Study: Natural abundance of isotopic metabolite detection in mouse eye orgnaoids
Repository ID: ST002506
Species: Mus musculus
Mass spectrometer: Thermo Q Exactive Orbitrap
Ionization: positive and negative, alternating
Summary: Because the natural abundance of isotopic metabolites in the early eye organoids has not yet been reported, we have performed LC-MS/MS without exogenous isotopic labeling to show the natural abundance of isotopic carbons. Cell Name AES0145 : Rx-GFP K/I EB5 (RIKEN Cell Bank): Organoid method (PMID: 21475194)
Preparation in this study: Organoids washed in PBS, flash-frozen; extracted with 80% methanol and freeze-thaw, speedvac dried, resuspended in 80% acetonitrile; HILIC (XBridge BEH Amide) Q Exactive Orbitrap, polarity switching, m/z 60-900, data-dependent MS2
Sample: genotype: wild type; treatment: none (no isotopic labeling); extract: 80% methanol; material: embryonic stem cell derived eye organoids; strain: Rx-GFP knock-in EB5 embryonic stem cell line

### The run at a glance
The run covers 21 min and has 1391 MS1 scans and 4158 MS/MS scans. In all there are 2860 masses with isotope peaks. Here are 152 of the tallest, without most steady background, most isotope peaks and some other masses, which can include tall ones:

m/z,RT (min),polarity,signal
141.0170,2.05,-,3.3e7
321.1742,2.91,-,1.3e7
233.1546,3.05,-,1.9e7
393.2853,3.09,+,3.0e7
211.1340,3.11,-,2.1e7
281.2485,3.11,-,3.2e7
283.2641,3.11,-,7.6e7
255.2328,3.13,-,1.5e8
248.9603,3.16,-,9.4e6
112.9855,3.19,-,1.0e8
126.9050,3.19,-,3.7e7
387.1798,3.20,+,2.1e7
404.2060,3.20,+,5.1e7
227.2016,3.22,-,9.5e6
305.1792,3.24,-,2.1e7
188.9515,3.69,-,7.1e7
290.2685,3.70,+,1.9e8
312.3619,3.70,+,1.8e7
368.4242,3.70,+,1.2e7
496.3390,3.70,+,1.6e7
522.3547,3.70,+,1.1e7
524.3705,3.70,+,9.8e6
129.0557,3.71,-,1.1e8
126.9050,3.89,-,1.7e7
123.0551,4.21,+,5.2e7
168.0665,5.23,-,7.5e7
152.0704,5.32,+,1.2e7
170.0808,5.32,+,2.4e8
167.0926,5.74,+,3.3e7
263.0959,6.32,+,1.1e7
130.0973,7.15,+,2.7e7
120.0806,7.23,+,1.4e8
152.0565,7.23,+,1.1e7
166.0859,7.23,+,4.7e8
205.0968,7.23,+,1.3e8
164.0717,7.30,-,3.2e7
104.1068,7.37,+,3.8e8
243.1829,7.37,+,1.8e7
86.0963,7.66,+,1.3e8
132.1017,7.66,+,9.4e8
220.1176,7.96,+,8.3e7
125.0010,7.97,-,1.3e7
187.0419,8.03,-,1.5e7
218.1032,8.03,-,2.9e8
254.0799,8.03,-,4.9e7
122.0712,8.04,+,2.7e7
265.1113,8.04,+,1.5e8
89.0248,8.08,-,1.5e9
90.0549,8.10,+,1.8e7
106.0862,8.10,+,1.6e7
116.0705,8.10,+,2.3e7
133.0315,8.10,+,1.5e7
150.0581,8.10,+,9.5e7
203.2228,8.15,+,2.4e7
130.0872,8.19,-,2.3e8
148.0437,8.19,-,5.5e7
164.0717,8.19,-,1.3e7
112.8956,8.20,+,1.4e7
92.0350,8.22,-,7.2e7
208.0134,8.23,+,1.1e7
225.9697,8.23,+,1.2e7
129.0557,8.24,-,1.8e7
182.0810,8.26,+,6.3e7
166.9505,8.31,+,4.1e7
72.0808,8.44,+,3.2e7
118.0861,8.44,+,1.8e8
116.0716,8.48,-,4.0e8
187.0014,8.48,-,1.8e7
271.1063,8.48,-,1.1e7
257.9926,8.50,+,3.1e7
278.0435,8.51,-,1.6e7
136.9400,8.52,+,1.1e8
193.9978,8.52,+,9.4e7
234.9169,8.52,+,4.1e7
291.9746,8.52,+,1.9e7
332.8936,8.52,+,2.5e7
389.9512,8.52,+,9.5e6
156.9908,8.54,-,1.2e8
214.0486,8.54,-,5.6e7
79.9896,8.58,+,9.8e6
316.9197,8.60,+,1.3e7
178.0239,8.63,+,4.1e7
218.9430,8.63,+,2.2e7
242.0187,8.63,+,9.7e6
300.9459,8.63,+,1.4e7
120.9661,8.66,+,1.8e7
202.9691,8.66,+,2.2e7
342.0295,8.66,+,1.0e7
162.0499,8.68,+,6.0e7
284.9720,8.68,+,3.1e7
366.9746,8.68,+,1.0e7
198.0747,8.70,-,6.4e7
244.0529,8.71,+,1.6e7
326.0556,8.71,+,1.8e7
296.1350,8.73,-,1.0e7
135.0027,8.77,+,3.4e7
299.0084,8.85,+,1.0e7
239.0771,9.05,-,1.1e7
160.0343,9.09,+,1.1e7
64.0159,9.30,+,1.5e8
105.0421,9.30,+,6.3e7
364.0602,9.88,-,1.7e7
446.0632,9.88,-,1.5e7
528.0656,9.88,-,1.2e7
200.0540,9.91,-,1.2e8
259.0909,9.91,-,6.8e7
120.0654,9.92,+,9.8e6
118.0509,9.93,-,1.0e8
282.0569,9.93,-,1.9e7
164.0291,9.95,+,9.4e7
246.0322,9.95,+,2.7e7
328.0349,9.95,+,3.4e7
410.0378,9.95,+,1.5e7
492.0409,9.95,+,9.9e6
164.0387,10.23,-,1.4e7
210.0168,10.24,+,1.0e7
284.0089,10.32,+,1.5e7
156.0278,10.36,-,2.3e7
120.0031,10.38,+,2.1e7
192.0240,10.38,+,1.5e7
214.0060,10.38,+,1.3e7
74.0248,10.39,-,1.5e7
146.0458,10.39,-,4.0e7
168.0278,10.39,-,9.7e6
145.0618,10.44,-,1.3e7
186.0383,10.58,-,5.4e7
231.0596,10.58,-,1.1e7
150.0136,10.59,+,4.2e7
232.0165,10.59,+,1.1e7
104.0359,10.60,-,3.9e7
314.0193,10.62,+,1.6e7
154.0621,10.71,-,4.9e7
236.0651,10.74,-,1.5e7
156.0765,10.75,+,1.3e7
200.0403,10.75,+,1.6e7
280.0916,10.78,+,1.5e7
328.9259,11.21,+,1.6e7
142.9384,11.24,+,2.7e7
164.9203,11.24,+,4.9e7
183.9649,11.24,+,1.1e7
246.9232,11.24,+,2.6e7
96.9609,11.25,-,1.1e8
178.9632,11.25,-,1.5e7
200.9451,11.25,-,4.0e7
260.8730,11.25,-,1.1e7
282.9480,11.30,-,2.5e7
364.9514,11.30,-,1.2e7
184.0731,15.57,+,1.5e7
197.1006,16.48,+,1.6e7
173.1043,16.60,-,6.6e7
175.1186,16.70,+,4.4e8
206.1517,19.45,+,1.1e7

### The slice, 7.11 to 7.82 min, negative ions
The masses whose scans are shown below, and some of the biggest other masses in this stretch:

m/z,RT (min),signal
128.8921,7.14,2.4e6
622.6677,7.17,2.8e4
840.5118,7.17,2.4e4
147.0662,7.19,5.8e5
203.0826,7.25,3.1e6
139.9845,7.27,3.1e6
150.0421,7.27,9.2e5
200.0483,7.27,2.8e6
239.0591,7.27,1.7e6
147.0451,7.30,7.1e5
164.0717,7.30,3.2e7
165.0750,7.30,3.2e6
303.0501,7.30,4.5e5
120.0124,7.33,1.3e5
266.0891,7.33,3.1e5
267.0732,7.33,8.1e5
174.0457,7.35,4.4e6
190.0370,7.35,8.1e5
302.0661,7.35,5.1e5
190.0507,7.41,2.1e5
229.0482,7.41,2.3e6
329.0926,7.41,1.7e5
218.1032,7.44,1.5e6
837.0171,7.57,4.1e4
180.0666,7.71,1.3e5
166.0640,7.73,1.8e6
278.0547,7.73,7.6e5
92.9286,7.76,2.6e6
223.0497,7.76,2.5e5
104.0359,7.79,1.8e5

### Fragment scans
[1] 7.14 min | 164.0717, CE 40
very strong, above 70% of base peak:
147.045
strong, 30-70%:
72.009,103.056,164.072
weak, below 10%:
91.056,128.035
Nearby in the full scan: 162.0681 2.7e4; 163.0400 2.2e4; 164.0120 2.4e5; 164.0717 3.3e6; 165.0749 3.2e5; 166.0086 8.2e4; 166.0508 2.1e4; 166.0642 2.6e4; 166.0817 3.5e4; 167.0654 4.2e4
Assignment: Phenylalanine, NC(Cc1ccccc1)C(=O)O; C9H11NO2, [M-H]-. No standard was run. (p = 0.96). Class: Carboxylic acids and derivatives.
Annotated peaks: m/z 72.009 C2H2NO2- (C7H8 lost); m/z 91.056 C7H7- (C2H3NO2 lost); m/z 103.056 C8H7- (CH3NO2 lost); m/z 147.045 C9H7O2- (NH3 lost); m/z 164.072 C9H10NO2- precursor
Ranked candidates for C9H11NO2 [M-H]-: Phenylalanine, NC(Cc1ccccc1)C(=O)O (96%); none of these (4%)

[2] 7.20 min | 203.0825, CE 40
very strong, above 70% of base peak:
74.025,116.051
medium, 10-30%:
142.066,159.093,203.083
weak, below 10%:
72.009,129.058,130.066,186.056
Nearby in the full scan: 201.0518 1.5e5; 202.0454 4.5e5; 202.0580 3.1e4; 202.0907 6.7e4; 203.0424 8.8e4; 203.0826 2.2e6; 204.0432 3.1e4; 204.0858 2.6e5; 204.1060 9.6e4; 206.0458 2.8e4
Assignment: C11H12N2O2, seen as [M-H]-. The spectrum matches Tryptophan, c1(CC(N)C(=O)O)c[nH]c2ccccc12 (MSI level 2). Compound class: Organoheterocyclic compounds > Indoles and derivatives.
Annotated peaks: m/z 72.009 C2H2NO2-; m/z 74.025 C2H4NO2- glycinate; m/z 116.051 C8H6N- (C3H5NO2 lost); m/z 130.066 C9H8N- (C2H3NO2 lost); m/z 142.066 C10H8N- (CH3NO2 lost); m/z 159.093 C10H11N2- (CO2 lost); m/z 186.056 C11H8NO2- (NH3 lost); m/z 203.083 C11H11N2O2- precursor

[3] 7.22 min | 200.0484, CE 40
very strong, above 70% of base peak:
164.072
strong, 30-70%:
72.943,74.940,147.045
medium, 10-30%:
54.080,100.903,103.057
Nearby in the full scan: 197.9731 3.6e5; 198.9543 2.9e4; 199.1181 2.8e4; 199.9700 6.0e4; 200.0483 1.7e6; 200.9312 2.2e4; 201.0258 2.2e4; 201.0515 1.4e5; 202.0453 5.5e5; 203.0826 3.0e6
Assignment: Appears at about the same time as scan 1, and the two masses fit one molecule, C9H11NO2, as [M-H]- there and [M+Cl]- here. So this ion is probably C9H11ClNO2-.
Annotated peaks: m/z 164.072 C9H10NO2- (HCl lost)

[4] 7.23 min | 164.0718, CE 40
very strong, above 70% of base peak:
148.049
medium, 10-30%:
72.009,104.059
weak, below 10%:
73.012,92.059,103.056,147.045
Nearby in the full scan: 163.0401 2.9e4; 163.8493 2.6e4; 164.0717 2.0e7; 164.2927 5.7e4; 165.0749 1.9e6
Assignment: The ion is C9H10NO2-. Some main peaks are unassigned, so the spectrum may be mixed.

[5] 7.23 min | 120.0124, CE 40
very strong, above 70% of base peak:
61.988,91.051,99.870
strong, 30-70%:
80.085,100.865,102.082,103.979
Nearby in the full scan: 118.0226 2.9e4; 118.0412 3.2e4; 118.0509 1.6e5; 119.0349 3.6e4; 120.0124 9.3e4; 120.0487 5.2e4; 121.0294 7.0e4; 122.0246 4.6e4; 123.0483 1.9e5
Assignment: Tentative composition C3H6NO2S-. Some main peaks are unassigned, so the spectrum may be mixed.

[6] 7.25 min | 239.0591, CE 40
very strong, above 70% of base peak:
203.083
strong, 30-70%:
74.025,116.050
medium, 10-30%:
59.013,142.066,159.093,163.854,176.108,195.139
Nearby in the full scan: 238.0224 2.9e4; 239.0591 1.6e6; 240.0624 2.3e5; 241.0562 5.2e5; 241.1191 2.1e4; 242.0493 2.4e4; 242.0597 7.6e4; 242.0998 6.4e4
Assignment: Elutes with scan 2, and the two masses fit one molecule, C11H12N2O2, as [M-H]- there and [M+Cl]- here. [M+Cl]- of C11H12N2O2, probably Tryptophan, NC(Cc1c[nH]c2ccccc12)C(=O)O. (p = 0.86). Class: Indoles and derivatives. Another ion of the same compound would help confirm this.
Annotated peaks: m/z 59.013 C2H3O2- acetate or sugar cross-ring ion; m/z 74.025 C2H4NO2- glycinate; m/z 116.050 C8H6N-; m/z 142.066 C10H8N- (CH4ClNO2 lost); m/z 159.093 C10H11N2- (CHClO2 lost); m/z 203.083 C11H11N2O2- (HCl lost)

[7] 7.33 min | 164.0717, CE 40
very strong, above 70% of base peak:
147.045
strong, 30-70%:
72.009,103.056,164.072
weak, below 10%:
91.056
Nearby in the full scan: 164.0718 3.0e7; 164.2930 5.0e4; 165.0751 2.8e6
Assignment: Phenylalanine, NC(Cc1ccccc1)C(=O)O; C9H11NO2, [M-H]-. No standard was run. (p = 0.96). Class: Carboxylic acids and derivatives.
Annotated peaks: m/z 72.009 C2H2NO2- (C7H8 lost); m/z 91.056 C7H7- (C2H3NO2 lost); m/z 103.056 C8H7- (CH3NO2 lost); m/z 147.045 C9H7O2- (NH3 lost); m/z 164.072 C9H10NO2- precursor
Ranked candidates for C9H11NO2 [M-H]-: Phenylalanine, NC(Cc1ccccc1)C(=O)O (96%); none of these (4%)

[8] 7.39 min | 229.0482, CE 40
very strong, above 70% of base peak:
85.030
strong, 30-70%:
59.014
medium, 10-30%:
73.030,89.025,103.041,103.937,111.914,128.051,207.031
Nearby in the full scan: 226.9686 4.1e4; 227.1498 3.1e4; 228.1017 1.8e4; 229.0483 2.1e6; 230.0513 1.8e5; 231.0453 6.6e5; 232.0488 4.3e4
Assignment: Ion C7H14ClO6-, likely [M+Cl]- of C7H14O6; structure open. Another ion of the same compound would help confirm this. (p = 0.79).
Annotated peaks: m/z 59.014 C2H3O2-; m/z 73.030 C3H5O2-; m/z 85.030 C4H5O2-; m/z 89.025 C3H5O3-; m/z 103.041 C4H7O3-

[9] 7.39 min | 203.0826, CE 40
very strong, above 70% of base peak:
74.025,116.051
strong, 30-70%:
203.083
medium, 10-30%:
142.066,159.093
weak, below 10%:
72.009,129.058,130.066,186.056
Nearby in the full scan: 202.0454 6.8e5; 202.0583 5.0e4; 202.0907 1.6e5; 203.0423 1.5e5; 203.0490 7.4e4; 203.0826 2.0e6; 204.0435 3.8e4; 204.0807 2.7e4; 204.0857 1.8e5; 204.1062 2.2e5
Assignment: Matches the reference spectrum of Tryptophan. Formula C11H12N2O2, ion [M-H]-, structure NC(Cc1c[nH]c2ccccc12)C(=O)O. Belongs to Indoles and derivatives.
Annotated peaks: m/z 72.009 C2H2NO2-; m/z 74.025 C2H4NO2- glycinate; m/z 116.051 C8H6N- (C3H5NO2 lost); m/z 130.066 C9H8N- (C2H3NO2 lost); m/z 142.066 C10H8N- (CH3NO2 lost); m/z 159.093 C10H11N2- (CO2 lost); m/z 186.056 C11H8NO2- (NH3 lost); m/z 203.083 C11H11N2O2- precursor

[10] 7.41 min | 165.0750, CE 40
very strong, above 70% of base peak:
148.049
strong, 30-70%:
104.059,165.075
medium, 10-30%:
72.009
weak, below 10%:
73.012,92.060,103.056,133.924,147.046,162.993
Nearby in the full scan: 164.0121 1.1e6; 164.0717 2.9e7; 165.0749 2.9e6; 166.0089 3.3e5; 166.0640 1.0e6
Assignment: Tentative composition C9H10NO2-. The selected precursor is its M+1 isotope peak.

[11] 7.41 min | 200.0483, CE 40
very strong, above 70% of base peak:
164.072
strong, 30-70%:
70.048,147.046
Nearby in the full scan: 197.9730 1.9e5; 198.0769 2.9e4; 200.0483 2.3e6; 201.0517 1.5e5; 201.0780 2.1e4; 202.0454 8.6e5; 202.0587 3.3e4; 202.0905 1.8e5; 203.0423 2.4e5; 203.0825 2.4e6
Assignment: This mass peaks at the same time as that of scan 1, and the two masses fit one molecule, C9H11NO2, as [M-H]- there and [M+Cl]- here. [M+Cl]- of C9H11NO2, probably Phenylalanine, NC(Cc1ccccc1)C(=O)O. (p = 0.81). Class: Carboxylic acids and derivatives. Another ion of the same compound would help confirm this.
Annotated peaks: m/z 164.072 C9H10NO2- (HCl lost)

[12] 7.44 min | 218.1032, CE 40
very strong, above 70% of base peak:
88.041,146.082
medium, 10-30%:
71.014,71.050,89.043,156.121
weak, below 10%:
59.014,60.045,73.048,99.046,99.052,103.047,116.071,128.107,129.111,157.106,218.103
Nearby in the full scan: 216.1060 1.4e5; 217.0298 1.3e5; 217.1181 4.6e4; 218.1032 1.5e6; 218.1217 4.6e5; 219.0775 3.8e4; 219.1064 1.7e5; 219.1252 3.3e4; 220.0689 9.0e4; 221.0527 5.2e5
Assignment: Level 2: pantothenic acid | C9H17NO5 | [M-H]- | CC(C)(CO)C(O)C(=O)NCCC(=O)O. Belongs to Organic oxygen compounds / Organooxygen compounds.
Annotated peaks: m/z 59.014 C2H3O2- acetate or sugar cross-ring ion; m/z 71.014 C3H3O2-; m/z 71.050 C4H7O-; m/z 88.041 C3H6NO2-; m/z 116.071 C5H10NO2-; m/z 146.082 C6H12NO3- (C3H4O2 lost); m/z 218.103 C9H16NO5- precursor

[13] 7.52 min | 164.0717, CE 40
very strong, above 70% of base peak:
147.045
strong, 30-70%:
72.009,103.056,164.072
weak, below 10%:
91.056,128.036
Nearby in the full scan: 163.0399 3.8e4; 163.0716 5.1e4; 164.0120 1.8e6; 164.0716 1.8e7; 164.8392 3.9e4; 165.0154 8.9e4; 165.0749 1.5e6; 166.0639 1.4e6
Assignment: Phenylalanine, NC(Cc1ccccc1)C(=O)O; C9H11NO2, [M-H]-. No standard was run. (p = 0.96). Class: Carboxylic acids and derivatives.
Annotated peaks: m/z 72.009 C2H2NO2- (C7H8 lost); m/z 91.056 C7H7- (C2H3NO2 lost); m/z 103.056 C8H7- (CH3NO2 lost); m/z 147.045 C9H7O2- (NH3 lost); m/z 164.072 C9H10NO2- precursor
Ranked candidates for C9H11NO2 [M-H]-: Phenylalanine, NC(Cc1ccccc1)C(=O)O (96%); none of these (4%)

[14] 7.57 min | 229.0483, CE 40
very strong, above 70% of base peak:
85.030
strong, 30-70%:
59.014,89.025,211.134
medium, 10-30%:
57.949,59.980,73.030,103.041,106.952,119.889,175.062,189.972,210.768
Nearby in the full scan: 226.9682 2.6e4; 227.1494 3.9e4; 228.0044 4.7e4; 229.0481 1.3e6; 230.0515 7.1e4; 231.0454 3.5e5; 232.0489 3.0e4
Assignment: Ion C7H14ClO6-, likely [M+Cl]- of C7H14O6; structure open. Another ion of the same compound would help confirm this. (p = 0.75).
Annotated peaks: m/z 59.014 C2H3O2-; m/z 73.030 C3H5O2-; m/z 85.030 C4H5O2-; m/z 89.025 C3H5O3-; m/z 103.041 C4H7O3-

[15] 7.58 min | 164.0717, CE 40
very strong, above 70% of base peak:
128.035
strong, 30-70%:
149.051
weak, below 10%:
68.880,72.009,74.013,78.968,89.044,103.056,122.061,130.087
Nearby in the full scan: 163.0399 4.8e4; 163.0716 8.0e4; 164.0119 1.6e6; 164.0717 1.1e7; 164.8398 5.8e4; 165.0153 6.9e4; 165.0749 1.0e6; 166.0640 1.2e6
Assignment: Ion C9H10NO2-, likely [M-H]- of C9H11NO2; structure open. Some main peaks are unassigned, so the spectrum may be mixed.

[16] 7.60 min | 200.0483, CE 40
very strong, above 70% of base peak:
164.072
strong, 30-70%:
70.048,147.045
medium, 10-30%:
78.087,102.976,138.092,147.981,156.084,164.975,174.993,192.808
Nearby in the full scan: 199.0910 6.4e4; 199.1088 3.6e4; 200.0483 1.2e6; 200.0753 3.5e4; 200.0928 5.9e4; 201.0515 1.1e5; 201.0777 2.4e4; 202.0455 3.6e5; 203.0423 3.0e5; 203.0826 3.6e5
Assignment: This mass peaks at the same time as that of scan 1, and the two masses fit one molecule, C9H11NO2, as [M-H]- there and [M+Cl]- here. The ion is then C9H11ClNO2-.

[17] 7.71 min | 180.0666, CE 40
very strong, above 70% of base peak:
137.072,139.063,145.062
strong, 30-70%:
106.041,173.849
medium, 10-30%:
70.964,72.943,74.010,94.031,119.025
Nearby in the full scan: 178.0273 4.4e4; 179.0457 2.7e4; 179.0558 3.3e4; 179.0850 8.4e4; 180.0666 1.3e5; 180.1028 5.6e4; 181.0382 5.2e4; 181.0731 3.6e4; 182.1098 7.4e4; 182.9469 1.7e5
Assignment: Small ions: 139.063 C5H7N4O-, 106.041 C5H4N3-.

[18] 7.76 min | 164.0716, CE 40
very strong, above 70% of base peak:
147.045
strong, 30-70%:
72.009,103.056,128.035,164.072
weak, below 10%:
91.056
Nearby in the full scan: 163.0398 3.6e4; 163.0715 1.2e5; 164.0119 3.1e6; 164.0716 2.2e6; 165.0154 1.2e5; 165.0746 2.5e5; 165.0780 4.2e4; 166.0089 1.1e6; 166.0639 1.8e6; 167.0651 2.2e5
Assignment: Phenylalanine, NC(Cc1ccccc1)C(=O)O; C9H11NO2, [M-H]-. No standard was run. (p = 0.95). Class: Carboxylic acids and derivatives.
Annotated peaks: m/z 72.009 C2H2NO2- (C7H8 lost); m/z 91.056 C7H7- (C2H3NO2 lost); m/z 103.056 C8H7- (CH3NO2 lost); m/z 147.045 C9H7O2- (NH3 lost); m/z 164.072 C9H10NO2- precursor
Ranked candidates for C9H11NO2 [M-H]-: Phenylalanine, NC(Cc1ccccc1)C(=O)O (95%); none of these (5%)

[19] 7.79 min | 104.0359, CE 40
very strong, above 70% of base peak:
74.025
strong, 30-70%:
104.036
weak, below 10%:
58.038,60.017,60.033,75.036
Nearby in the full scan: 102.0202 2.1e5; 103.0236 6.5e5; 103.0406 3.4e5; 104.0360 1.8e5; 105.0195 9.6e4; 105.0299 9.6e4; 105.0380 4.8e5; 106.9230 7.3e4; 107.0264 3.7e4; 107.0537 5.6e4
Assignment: Losses from the precursor: CH2O to 74.025. Small ions: 74.025 C2H4NO2-.

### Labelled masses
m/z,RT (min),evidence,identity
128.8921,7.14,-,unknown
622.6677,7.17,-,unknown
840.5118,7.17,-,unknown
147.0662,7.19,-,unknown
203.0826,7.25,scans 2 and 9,"putatively Tryptophan, C11H12N2O2 [M-H]-"
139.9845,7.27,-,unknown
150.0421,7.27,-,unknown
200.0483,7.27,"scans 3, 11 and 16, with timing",probably [M+Cl]- of the molecule that gives 164.0717 (Phenylalanine)
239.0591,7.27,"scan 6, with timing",probably [M+Cl]- of the molecule that gives 203.0826 (putatively Tryptophan)
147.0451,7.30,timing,probably an in-source fragment of the molecule that gives 164.0717 (Phenylalanine)
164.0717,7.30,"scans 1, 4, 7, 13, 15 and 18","Phenylalanine, C9H11NO2 [M-H]-"
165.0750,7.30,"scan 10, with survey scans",probably an isotope peak of 164.0717
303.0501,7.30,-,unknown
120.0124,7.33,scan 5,tentatively C3H6NO2S- (the spectrum may be mixed)
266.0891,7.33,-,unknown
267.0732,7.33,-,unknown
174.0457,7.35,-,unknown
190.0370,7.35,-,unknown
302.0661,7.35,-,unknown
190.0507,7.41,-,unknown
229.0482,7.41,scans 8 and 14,probably C7H14O6 [M+Cl]-
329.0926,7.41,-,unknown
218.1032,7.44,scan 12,"putatively pantothenic acid, C9H17NO5 [M-H]-"
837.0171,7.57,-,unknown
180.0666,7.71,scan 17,unknown
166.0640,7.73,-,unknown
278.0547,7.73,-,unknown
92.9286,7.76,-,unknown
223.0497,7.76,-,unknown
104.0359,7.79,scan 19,unknown

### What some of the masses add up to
- At 7.25 min, 2 masses probably come from one molecule, putatively Tryptophan (C11H12N2O2): 203.0826 [M-H]- and 239.0591 [M+Cl]-.
- At 7.30 min, 3 masses probably come from one molecule, Phenylalanine (C9H11NO2): 164.0717 [M-H]-, 200.0483 [M+Cl]- and 147.0451 fragment.